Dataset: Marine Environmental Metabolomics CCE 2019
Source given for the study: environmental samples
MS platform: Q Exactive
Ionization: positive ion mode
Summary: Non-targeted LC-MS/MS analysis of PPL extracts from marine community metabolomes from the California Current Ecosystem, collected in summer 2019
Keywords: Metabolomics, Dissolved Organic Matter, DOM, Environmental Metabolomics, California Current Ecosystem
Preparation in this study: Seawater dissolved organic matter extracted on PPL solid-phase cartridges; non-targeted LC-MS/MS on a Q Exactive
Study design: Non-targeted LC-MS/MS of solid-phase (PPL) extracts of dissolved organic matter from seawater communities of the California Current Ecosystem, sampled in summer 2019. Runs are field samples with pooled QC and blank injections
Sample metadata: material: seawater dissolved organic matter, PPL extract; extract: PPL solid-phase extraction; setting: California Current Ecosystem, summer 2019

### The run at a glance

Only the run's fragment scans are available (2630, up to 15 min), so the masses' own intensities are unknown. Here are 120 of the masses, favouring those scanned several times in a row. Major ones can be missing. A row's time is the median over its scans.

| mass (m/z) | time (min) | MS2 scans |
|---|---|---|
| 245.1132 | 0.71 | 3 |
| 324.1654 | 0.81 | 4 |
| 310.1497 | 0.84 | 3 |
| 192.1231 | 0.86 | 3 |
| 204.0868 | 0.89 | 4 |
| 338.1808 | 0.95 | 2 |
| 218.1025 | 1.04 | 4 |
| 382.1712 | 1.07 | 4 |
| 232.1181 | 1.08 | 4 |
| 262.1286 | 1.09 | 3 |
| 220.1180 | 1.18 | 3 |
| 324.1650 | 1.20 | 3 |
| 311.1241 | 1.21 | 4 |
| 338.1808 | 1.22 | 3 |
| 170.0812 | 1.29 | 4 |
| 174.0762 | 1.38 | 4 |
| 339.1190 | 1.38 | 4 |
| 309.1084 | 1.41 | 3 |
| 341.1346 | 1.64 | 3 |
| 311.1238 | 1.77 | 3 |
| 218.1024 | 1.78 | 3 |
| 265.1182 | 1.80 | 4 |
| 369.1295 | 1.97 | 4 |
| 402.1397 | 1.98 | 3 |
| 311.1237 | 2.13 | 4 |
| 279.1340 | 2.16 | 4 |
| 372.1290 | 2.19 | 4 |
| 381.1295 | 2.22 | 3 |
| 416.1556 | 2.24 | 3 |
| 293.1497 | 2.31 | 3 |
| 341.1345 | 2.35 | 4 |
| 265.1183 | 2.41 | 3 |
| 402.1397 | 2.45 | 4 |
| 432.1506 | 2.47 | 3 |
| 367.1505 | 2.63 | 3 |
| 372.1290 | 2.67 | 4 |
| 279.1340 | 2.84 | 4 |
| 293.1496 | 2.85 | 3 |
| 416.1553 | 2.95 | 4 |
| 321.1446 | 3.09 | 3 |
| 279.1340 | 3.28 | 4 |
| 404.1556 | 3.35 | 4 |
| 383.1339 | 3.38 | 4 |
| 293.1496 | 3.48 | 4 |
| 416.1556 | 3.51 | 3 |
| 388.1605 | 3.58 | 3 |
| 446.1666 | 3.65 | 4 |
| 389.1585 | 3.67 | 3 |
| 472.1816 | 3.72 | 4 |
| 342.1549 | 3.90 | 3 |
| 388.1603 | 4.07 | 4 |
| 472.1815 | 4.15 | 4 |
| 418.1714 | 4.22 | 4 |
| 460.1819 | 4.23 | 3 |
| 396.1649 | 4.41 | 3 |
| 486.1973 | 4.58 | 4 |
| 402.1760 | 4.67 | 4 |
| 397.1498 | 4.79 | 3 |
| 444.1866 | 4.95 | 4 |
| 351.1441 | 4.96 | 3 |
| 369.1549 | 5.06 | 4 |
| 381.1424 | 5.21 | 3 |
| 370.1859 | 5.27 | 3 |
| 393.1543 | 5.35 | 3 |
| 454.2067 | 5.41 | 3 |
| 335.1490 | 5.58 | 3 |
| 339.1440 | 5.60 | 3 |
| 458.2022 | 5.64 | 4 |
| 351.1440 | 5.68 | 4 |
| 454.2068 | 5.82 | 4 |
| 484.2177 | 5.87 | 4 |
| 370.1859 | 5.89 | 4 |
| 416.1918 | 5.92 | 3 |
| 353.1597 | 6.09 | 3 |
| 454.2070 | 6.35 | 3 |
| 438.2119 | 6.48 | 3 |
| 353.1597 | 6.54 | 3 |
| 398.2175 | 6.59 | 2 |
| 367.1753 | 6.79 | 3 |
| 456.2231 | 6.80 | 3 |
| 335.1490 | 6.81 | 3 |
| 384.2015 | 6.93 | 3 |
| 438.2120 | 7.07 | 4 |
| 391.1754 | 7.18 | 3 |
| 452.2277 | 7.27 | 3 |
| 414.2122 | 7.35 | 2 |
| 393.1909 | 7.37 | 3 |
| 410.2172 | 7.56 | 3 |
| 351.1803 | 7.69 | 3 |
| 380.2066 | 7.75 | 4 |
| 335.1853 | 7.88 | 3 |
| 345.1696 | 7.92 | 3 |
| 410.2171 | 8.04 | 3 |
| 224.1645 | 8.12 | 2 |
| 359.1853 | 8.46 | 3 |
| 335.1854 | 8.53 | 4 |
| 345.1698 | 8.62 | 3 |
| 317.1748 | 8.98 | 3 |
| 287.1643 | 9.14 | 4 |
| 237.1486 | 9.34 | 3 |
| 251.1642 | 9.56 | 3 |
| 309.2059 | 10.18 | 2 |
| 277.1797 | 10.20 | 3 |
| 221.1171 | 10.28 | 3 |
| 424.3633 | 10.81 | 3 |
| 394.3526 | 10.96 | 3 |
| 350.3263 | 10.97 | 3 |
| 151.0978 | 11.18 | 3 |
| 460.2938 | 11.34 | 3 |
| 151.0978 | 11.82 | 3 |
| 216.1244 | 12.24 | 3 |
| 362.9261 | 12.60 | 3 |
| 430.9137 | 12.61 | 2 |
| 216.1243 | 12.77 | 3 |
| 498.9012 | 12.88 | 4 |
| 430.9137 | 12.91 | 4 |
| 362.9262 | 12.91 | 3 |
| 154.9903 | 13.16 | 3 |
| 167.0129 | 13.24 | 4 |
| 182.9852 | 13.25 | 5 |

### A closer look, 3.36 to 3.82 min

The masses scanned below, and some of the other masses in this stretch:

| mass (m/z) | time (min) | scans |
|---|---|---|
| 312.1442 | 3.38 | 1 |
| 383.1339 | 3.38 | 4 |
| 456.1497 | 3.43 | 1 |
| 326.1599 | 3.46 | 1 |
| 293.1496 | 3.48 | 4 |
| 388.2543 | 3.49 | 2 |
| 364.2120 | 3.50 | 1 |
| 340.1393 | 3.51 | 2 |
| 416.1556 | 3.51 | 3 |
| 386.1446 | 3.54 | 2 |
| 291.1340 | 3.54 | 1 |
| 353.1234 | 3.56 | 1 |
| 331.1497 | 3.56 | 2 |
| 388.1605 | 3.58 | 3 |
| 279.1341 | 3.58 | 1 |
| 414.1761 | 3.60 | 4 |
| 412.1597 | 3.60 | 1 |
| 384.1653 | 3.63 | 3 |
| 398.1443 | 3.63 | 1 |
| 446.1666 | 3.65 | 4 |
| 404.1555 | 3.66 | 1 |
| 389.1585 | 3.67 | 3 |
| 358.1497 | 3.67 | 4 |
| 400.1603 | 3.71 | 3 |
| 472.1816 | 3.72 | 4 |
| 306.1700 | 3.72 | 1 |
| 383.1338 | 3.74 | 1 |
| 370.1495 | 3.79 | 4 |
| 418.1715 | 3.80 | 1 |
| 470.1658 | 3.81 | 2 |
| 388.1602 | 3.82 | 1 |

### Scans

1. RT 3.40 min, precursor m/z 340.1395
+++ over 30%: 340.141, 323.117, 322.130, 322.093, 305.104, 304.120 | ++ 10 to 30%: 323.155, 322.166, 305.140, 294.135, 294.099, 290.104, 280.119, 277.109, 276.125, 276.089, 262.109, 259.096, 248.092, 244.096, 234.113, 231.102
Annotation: Composition C16H22NO7+; not identified further. Estimated probability 1.00.
Assigned peaks: 340.141: C16H22NO7+ precursor; 322.130: C16H20NO6+ (H2O lost); 304.120: C16H18NO5+ (2 H2O lost); 294.135: C15H20NO5+ (CH2O2 lost); 294.099: C14H16NO6+ (C2H6O lost); 290.104: C15H16NO5+; 280.119: C14H18NO5+ (C2H4O2 lost); 276.125: C15H18NO4+ (CH2O2 + H2O lost); 262.109: C14H16NO4+ (C2H6O3 lost); 248.092: C13H14NO4+ (C3H8O3 lost); 234.113: C13H16NO3+ (C3H6O4 lost); 231.102: C14H15O3+ (C2H7NO4 lost)

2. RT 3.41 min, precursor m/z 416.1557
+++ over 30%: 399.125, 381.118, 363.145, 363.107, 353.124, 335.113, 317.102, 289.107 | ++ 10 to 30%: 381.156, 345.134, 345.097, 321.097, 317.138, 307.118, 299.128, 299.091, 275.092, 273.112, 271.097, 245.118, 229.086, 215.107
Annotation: Ion C18H26NO10+, likely [M+NH4]+ of C18H22O10; structure open. Estimated probability 0.99.
Assigned peaks: 381.118: C18H21O9+ (H2O + NH3 lost); 353.124: C17H21O8+ (CH5NO2 lost); 345.097: C18H17O7+; 335.113: C17H19O7+; 321.097: C16H17O7+; 317.102: C17H17O6+; 307.118: C16H19O6+ (C2H7NO4 lost); 299.091: C17H15O5+; 289.107: C16H17O5+; 275.092: C15H15O5+; 273.112: C16H17O4+; 271.097: C16H15O4+; 245.118: C15H17O3+ (C3H9NO7 lost); 215.107: C14H15O2+

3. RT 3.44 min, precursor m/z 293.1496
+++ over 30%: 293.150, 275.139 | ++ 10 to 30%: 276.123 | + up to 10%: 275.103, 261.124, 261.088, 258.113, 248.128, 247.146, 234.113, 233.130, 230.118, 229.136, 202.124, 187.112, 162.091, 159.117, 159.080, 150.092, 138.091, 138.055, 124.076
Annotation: Composition C15H21N2O4+; not identified further. Estimated probability 1.00.
Assigned peaks: 293.150: C15H21N2O4+ precursor; 275.139: C15H19N2O3+ (H2O lost); 261.124: C14H17N2O3+ (CH4O lost); 258.113: C15H16NO3+ (H2O + NH3 lost); 248.128: C14H18NO3+ (CH3NO lost); 234.113: C13H16NO3+ (C2H5NO lost); 233.130: C13H17N2O2+ (C2H4O2 lost); 230.118: C14H16NO2+ (CH5NO2 lost); 202.124: C13H16NO+ (C2H5NO3 lost); 187.112: C13H15O+ (C2H6N2O3 lost); 162.091: C10H12NO+ (C5H9NO3 lost); 159.117: C12H15+ (C3H6N2O4 lost); 159.080: C11H11O+ (C4H10N2O3 lost); 150.092: C9H12NO+ (C6H9NO3 lost); 138.091: C8H12NO+ (C7H9NO3 lost); 138.055: C7H8NO2+ (C8H13NO2 lost); 124.076: C7H10NO+ (C8H11NO3 lost)

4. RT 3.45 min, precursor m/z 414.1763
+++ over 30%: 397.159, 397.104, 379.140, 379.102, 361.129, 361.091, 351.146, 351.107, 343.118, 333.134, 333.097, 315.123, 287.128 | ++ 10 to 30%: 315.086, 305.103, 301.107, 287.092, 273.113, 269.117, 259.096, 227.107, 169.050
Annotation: Ion C19H28NO9+, likely [M+NH4]+ of C19H24O9; structure open. Estimated probability 0.97.
Assigned peaks: 379.140: C19H23O8+ (H2O + NH3 lost); 361.129: C19H21O7+ (2 H2O + NH3 lost); 351.146: C18H23O7+ (CH5NO2 lost); 351.107: C17H19O8+; 343.118: C19H19O6+; 333.134: C18H21O6+; 333.097: C17H17O7+; 315.123: C18H19O5+; 315.086: C17H15O6+; 305.103: C16H17O6+; 301.107: C17H17O5+; 287.128: C17H19O4+; 287.092: C16H15O5+; 273.113: C16H17O4+; 269.117: C17H17O3+; 227.107: C15H15O2+; 169.050: C8H9O4+

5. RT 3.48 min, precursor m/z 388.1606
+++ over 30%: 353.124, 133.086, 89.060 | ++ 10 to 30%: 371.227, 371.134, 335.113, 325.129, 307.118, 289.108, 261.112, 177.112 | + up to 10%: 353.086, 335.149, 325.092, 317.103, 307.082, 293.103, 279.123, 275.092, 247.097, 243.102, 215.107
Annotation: Ion C17H26NO9+, likely [M+NH4]+ of C17H22O9; structure open. Estimated probability 1.00.
Assigned peaks: 371.134: C17H23O9+ (NH3 lost); 353.124: C17H21O8+ (H2O + NH3 lost); 335.113: C17H19O7+ (2 H2O + NH3 lost); 325.129: C16H21O7+ (CH5NO2 lost); 325.092: C15H17O8+; 317.103: C17H17O6+; 307.118: C16H19O6+; 307.082: C15H15O7+; 293.103: C15H17O6+; 289.108: C16H17O5+; 279.123: C15H19O5+ (C2H7NO4 lost); 275.092: C15H15O5+; 261.112: C15H17O4+; 247.097: C14H15O4+; 243.102: C15H15O3+; 215.107: C14H15O2+; 177.112: C8H17O4+; 133.086: C6H13O3+; 89.060: C4H9O2+

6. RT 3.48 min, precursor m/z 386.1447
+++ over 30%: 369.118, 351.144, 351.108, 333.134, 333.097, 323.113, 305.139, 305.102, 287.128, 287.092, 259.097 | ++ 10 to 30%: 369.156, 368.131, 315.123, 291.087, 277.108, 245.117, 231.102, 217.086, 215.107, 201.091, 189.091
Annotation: Composition C17H24NO9+; not identified further. Estimated probability 1.00.
Assigned peaks: 369.118: C17H21O9+ (NH3 lost); 351.108: C17H19O8+ (H2O + NH3 lost); 333.097: C17H17O7+ (2 H2O + NH3 lost); 323.113: C16H19O7+ (CH5NO2 lost); 305.102: C16H17O6+; 291.087: C15H15O6+; 287.092: C16H15O5+; 277.108: C15H17O5+ (C2H7NO4 lost); 259.097: C15H15O4+; 231.102: C14H15O3+ (C3H9NO6 lost); 217.086: C13H13O3+ (C4H11NO6 lost); 215.107: C14H15O2+ (C3H9NO7 lost); 201.091: C13H13O2+ (C4H11NO7 lost); 189.091: C12H13O2+ (C5H11NO7 lost)

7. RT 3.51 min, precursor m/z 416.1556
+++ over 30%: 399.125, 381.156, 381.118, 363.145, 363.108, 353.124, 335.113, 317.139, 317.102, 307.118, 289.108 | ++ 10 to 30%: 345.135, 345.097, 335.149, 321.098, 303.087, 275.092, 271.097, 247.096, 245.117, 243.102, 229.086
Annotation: Ion C18H26NO10+, likely [M+NH4]+ of C18H22O10; structure open. Estimated probability 0.99.
Assigned peaks: 381.118: C18H21O9+ (H2O + NH3 lost); 363.108: C18H19O8+ (2 H2O + NH3 lost); 353.124: C17H21O8+ (CH5NO2 lost); 345.097: C18H17O7+; 335.113: C17H19O7+; 321.098: C16H17O7+; 317.102: C17H17O6+; 307.118: C16H19O6+ (C2H7NO4 lost); 303.087: C16H15O6+; 289.108: C16H17O5+; 275.092: C15H15O5+; 271.097: C16H15O4+; 243.102: C15H15O3+

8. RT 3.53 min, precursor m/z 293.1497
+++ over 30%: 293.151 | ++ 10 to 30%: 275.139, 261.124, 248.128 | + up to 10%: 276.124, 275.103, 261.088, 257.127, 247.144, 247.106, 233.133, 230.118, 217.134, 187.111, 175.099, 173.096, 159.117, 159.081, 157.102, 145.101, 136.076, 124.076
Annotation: Ion C15H21N2O4+, likely [M+H]+ of C15H20N2O4; structure open. Estimated probability 0.76.
Assigned peaks: 293.151: C15H21N2O4+ precursor; 276.124: C15H18NO4+ (NH3 lost); 275.139: C15H19N2O3+ (H2O lost); 261.124: C14H17N2O3+ (CH4O lost); 248.128: C14H18NO3+ (CH3NO lost); 247.144: C14H19N2O2+ (CH2O2 lost); 230.118: C14H16NO2+ (CH5NO2 lost); 217.134: C13H17N2O+ (C2H4O3 lost); 175.099: C11H13NO+•; 159.117: C12H15+ (C3H6N2O4 lost); 159.081: C11H11O+ (C4H10N2O3 lost); 136.076: C8H10NO+ (C7H11NO3 lost); 124.076: C7H10NO+ (C8H11NO3 lost)
Possible structures for C15H20N2O4 [M+H]+ (probability): 0.06 Bripiodionen, CC(C)C1OC(=C2C(=O)C(CC(N)=O)N=C2O)C=CC1C; 0.05 Epiderstatin, CC1CC(C)C(O)=NC1=CC(=O)CC1CC(=O)N=C(O)C1; 0.89 other

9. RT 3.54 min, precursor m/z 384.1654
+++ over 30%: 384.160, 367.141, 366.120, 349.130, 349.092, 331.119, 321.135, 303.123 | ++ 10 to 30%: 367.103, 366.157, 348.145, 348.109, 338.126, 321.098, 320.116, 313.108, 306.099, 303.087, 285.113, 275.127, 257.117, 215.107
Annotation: Composition C18H26NO8+; not identified further. Estimated probability 1.00.
Assigned peaks: 366.157: C18H24NO7+ (H2O lost); 349.130: C18H21O7+ (H2O + NH3 lost); 348.145: C18H22NO6+ (2 H2O lost); 331.119: C18H19O6+ (2 H2O + NH3 lost); 321.135: C17H21O6+ (CH5NO2 lost); 321.098: C16H17O7+; 313.108: C18H17O5+; 303.123: C17H19O5+; 303.087: C16H15O6+; 285.113: C17H17O4+; 215.107: C14H15O2+ (C4H11NO6 lost)

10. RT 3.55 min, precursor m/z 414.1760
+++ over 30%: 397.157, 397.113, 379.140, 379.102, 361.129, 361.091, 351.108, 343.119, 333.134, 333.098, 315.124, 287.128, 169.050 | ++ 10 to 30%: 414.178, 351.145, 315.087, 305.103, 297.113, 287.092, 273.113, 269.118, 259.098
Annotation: Ion C19H28NO9+, likely [M+NH4]+ of C19H24O9; structure open. Estimated probability 0.98.
Assigned peaks: 414.178: C19H28NO9+ precursor; 379.140: C19H23O8+ (H2O + NH3 lost); 361.129: C19H21O7+ (2 H2O + NH3 lost); 351.145: C18H23O7+ (CH5NO2 lost); 351.108: C17H19O8+; 343.119: C19H19O6+; 333.134: C18H21O6+; 333.098: C17H17O7+; 315.124: C18H19O5+; 315.087: C17H15O6+; 305.103: C16H17O6+; 297.113: C18H17O4+; 287.128: C17H19O4+; 287.092: C16H15O5+; 273.113: C16H17O4+; 269.118: C17H17O3+; 169.050: C8H9O4+

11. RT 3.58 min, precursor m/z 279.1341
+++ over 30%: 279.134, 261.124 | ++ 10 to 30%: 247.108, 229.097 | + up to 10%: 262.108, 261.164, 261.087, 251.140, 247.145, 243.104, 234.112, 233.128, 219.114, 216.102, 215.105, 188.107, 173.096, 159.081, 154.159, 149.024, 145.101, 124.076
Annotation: Composition C14H19N2O4+; not identified further. Estimated probability 0.95.
Assigned peaks: 279.134: C14H19N2O4+ precursor; 262.108: C14H16NO4+ (NH3 lost); 261.124: C14H17N2O3+ (H2O lost); 251.140: C13H19N2O3+ (CO lost); 247.108: C13H15N2O3+ (CH4O lost); 234.112: C13H16NO3+ (CH3NO lost); 233.128: C13H17N2O2+ (CH2O2 lost); 229.097: C13H13N2O2+; 219.114: C12H15N2O2+ (C2H4O2 lost); 216.102: C13H14NO2+ (CH5NO2 lost); 188.107: C12H14NO+ (C2H5NO3 lost); 159.081: C11H11O+ (C3H8N2O3 lost); 149.024: C8H5O3+ (C6H14N2O lost); 124.076: C7H10NO+ (C7H9NO3 lost)

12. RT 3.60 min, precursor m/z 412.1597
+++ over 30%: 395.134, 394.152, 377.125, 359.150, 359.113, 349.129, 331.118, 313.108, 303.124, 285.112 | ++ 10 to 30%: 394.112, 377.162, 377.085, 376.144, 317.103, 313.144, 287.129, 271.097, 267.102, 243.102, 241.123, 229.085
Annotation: Ion C19H26NO9+, likely [M+NH4]+ of C19H22O9; structure open. Estimated probability 0.95.
Assigned peaks: 395.134: C19H23O9+ (NH3 lost); 377.125: C19H21O8+ (H2O + NH3 lost); 359.113: C19H19O7+ (2 H2O + NH3 lost); 349.129: C18H21O7+ (CH5NO2 lost); 331.118: C18H19O6+; 317.103: C17H17O6+; 313.108: C18H17O5+; 303.124: C17H19O5+ (C2H7NO4 lost); 287.129: C17H19O4+ (C2H7NO5 lost); 285.112: C17H17O4+; 271.097: C16H15O4+; 267.102: C17H15O3+; 243.102: C15H15O3+ (C4H11NO6 lost); 241.123: C16H17O2+ (C3H9NO7 lost)

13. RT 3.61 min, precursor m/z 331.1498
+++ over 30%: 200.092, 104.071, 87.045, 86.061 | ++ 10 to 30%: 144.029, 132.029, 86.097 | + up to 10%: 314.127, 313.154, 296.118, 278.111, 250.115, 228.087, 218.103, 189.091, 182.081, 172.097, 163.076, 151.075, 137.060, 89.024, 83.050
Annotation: Ion C14H23N2O7+, likely [M+H]+ of C14H22N2O7; structure open. Estimated probability 0.89. Class: Carboxylic acids and derivatives.
Assigned peaks: 228.087: C10H14NO5+ (C4H9NO2 lost); 218.103: C9H16NO5+ (C5H7NO2 lost); 200.092: C9H14NO4+ (C5H9NO3 lost); 189.091: C12H13O2+; 172.097: C8H14NO3+ (C6H9NO4 lost); 144.029: C5H6NO4+ (C9H17NO3 lost); 132.029: C4H6NO4+ (C10H17NO3 lost); 104.071: C4H10NO2+; 89.024: C3H5O3+; 87.045: C4H7O2+; 86.097: C5H12N+; 86.061: C4H8NO+
Possible structures for C14H22N2O7 [M+H]+ (probability): 0.10 CC(C)CC(NC(=O)C1OC1C(=O)O)C(=O)NCCCC(=O)O (in silico); 0.05 CCC(C)C(NC(=O)C1OC1C(=O)O)C(=O)NCCCC(=O)O (in silico); 0.85 other

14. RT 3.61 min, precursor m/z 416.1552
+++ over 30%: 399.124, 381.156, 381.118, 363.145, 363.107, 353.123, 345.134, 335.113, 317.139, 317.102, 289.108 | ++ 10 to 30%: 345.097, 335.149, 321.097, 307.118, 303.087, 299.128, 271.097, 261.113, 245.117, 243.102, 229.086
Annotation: Ion C18H26NO10+, likely [M+NH4]+ of C18H22O10; structure open. Estimated probability 0.99.
Assigned peaks: 381.118: C18H21O9+ (H2O + NH3 lost); 353.123: C17H21O8+ (CH5NO2 lost); 335.113: C17H19O7+; 321.097: C16H17O7+; 317.102: C17H17O6+; 307.118: C16H19O6+ (C2H7NO4 lost); 303.087: C16H15O6+; 289.108: C16H17O5+; 271.097: C16H15O4+; 261.113: C15H17O4+ (C3H9NO6 lost); 245.117: C15H17O3+ (C3H9NO7 lost); 243.102: C15H15O3+

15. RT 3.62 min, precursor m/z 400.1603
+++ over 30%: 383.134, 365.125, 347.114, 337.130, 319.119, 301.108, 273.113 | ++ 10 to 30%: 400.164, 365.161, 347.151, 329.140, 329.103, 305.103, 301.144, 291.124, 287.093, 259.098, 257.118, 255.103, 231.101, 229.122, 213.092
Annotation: Composition C18H26NO9+; not identified further. Estimated probability 1.00.
Assigned peaks: 400.164: C18H26NO9+ precursor; 383.134: C18H23O9+ (NH3 lost); 365.125: C18H21O8+ (H2O + NH3 lost); 347.114: C18H19O7+ (2 H2O + NH3 lost); 337.130: C17H21O7+ (CH5NO2 lost); 329.103: C18H17O6+; 319.119: C17H19O6+; 305.103: C16H17O6+; 301.108: C17H17O5+; 291.124: C16H19O5+ (C2H7NO4 lost); 287.093: C16H15O5+; 273.113: C16H17O4+; 259.098: C15H15O4+; 257.118: C16H17O3+; 255.103: C16H15O3+; 231.101: C14H15O3+ (C4H11NO6 lost); 229.122: C15H17O2+ (C3H9NO7 lost); 213.092: C14H13O2+

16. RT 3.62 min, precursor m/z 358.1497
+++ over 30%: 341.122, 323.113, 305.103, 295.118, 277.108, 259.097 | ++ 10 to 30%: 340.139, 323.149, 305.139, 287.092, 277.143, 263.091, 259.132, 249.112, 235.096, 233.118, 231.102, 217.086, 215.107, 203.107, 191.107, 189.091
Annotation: Ion C16H24NO8+, likely [M+NH4]+ of C16H20O8; structure open. Estimated probability 0.96.
Assigned peaks: 340.139: C16H22NO7+ (H2O lost); 323.113: C16H19O7+ (H2O + NH3 lost); 305.103: C16H17O6+ (2 H2O + NH3 lost); 295.118: C15H19O6+ (CH5NO2 lost); 287.092: C16H15O5+; 277.108: C15H17O5+; 259.097: C15H15O4+; 249.112: C14H17O4+ (C2H7NO4 lost); 233.118: C14H17O3+ (C2H7NO5 lost); 231.102: C14H15O3+; 217.086: C13H13O3+; 215.107: C14H15O2+; 203.107: C13H15O2+ (C3H9NO6 lost); 191.107: C12H15O2+ (C4H9NO6 lost); 189.091: C12H13O2+ (C4H11NO6 lost)

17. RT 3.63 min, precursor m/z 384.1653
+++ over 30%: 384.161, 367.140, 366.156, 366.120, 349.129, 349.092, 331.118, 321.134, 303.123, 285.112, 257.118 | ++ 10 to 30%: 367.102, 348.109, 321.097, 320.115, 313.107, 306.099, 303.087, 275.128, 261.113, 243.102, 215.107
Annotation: Composition C18H26NO8+; not identified further. Estimated probability 1.00.
Assigned peaks: 367.140: C18H23O8+ (NH3 lost); 366.156: C18H24NO7+ (H2O lost); 349.129: C18H21O7+ (H2O + NH3 lost); 331.118: C18H19O6+ (2 H2O + NH3 lost); 321.134: C17H21O6+ (CH5NO2 lost); 321.097: C16H17O7+; 320.115: C16H18NO6+; 313.107: C18H17O5+; 306.099: C15H16NO6+; 303.123: C17H19O5+; 303.087: C16H15O6+; 285.112: C17H17O4+; 275.128: C16H19O4+ (C2H7NO4 lost); 261.113: C15H17O4+ (C3H9NO4 lost); 257.118: C16H17O3+; 243.102: C15H15O3+; 215.107: C14H15O2+ (C4H11NO6 lost)

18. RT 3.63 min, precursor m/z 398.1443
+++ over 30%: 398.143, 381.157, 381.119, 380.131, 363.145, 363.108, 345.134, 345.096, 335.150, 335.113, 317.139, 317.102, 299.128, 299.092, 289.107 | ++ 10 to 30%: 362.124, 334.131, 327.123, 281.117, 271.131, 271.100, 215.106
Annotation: Composition C18H24NO9+; not identified further. Estimated probability 0.95.
Assigned peaks: 398.143: C18H24NO9+ precursor; 381.119: C18H21O9+ (NH3 lost); 363.108: C18H19O8+ (H2O + NH3 lost); 362.124: C18H20NO7+ (2 H2O lost); 335.113: C17H19O7+ (CH5NO2 lost); 317.102: C17H17O6+; 299.092: C17H15O5+; 289.107: C16H17O5+ (C2H7NO4 lost); 215.106: C14H15O2+ (C4H9NO7 lost)

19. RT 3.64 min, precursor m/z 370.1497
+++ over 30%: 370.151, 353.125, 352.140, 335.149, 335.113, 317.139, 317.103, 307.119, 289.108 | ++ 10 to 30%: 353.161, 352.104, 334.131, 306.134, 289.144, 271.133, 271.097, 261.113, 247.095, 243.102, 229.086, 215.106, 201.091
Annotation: Composition C17H24NO8+; not identified further. Estimated probability 0.99.
Assigned peaks: 370.151: C17H24NO8+ precursor; 353.125: C17H21O8+ (NH3 lost); 352.140: C17H22NO7+ (H2O lost); 335.113: C17H19O7+ (H2O + NH3 lost); 317.103: C17H17O6+ (2 H2O + NH3 lost); 307.119: C16H19O6+ (CH5NO2 lost); 306.134: C16H20NO5+ (CH2O2 + H2O lost); 289.108: C16H17O5+; 271.097: C16H15O4+; 261.113: C15H17O4+ (C2H7NO4 lost); 243.102: C15H15O3+; 229.086: C14H13O3+; 215.106: C14H15O2+ (C3H9NO6 lost); 201.091: C13H13O2+ (C4H11NO6 lost)

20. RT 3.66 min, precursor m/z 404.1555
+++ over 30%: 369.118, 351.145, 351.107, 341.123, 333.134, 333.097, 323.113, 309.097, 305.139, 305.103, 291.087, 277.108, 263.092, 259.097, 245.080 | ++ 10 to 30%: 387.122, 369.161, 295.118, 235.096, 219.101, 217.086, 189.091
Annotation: Ion C17H26NO10+, likely [M+NH4]+ of C17H22O10; structure open. Estimated probability 0.93.
Assigned peaks: 369.118: C17H21O9+ (H2O + NH3 lost); 341.123: C16H21O8+ (CH5NO2 lost); 333.097: C17H17O7+; 323.113: C16H19O7+; 309.097: C15H17O7+; 305.103: C16H17O6+; 295.118: C15H19O6+ (C2H7NO4 lost); 291.087: C15H15O6+; 277.108: C15H17O5+; 263.092: C14H15O5+; 259.097: C15H15O4+; 217.086: C13H13O3+; 189.091: C12H13O2+

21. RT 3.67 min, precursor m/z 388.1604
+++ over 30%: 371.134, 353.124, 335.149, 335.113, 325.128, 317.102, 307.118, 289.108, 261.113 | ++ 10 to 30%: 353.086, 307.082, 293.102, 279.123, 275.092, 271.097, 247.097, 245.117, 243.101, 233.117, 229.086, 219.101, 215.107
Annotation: Ion C17H26NO9+, likely [M+NH4]+ of C17H22O9; structure open. Estimated probability 0.99. Class: Prenol lipids.
Assigned peaks: 371.134: C17H23O9+ (NH3 lost); 353.124: C17H21O8+ (H2O + NH3 lost); 335.113: C17H19O7+ (2 H2O + NH3 lost); 325.128: C16H21O7+ (CH5NO2 lost); 317.102: C17H17O6+; 307.118: C16H19O6+; 307.082: C15H15O7+; 293.102: C15H17O6+; 289.108: C16H17O5+; 279.123: C15H19O5+ (C2H7NO4 lost); 275.092: C15H15O5+; 271.097: C16H15O4+; 261.113: C15H17O4+; 247.097: C14H15O4+; 243.101: C15H15O3+; 233.117: C14H17O3+ (C3H9NO6 lost); 229.086: C14H13O3+; 215.107: C14H15O2+

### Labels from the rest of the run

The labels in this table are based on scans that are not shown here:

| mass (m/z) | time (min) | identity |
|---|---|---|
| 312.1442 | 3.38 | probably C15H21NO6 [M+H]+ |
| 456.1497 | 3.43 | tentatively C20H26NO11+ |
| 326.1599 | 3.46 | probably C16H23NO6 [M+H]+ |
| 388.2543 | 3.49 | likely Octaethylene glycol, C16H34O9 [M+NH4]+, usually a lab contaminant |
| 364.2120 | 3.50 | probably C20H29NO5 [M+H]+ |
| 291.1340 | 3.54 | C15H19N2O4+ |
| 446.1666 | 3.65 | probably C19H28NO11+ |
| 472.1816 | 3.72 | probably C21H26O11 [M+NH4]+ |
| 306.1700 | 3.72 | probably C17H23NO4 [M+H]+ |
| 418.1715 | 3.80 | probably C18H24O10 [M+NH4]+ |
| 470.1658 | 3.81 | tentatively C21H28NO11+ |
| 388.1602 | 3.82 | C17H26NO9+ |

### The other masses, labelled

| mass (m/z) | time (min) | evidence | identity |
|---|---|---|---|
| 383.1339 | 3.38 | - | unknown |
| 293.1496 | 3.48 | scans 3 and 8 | probably C15H20N2O4 [M+H]+ |
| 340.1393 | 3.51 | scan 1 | C16H22NO7+ |
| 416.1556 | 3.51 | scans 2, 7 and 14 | probably C18H22O10 [M+NH4]+ |
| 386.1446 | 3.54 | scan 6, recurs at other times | C17H24NO9+ (perhaps background, or a peak's tail) |
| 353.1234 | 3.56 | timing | probably [M+H-H2O]+ of the molecule that gives 388.1605 (C17H22O9) |
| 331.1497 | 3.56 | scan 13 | probably C14H22N2O7 [M+H]+ |
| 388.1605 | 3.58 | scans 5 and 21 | probably C17H22O9 [M+NH4]+ |
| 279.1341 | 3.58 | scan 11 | C14H19N2O4+ |
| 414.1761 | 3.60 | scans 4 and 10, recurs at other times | probably C19H24O9 [M+NH4]+ (perhaps background, or a peak's tail) |
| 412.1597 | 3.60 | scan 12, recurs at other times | probably C19H22O9 [M+NH4]+ (perhaps background, or a peak's tail) |
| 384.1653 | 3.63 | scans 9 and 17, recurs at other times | C18H26NO8+ (perhaps background, or a peak's tail) |
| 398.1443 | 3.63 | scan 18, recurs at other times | C18H24NO9+ (perhaps background, or a peak's tail) |
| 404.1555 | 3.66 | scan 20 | probably C17H22O10 [M+NH4]+ |
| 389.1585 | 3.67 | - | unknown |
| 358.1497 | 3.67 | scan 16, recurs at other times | probably C16H20O8 [M+NH4]+ (perhaps background, or a peak's tail) |
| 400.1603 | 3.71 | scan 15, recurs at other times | C18H26NO9+ (perhaps background, or a peak's tail) |
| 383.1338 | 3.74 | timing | probably [M+H-H2O]+ of the molecule that gives 418.1715 (C18H24O10) |
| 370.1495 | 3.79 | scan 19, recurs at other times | C17H24NO8+ (perhaps background, or a peak's tail) |

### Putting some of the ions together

- At 3.58 min, 2 masses probably come from one molecule, C17H22O9: 388.1605 [M+NH4]+ and 353.1234 [M+H-H2O]+.
- At 3.80 min, 2 masses probably come from one molecule, C18H24O10: 418.1715 [M+NH4]+ and 383.1338 [M+H-H2O]+.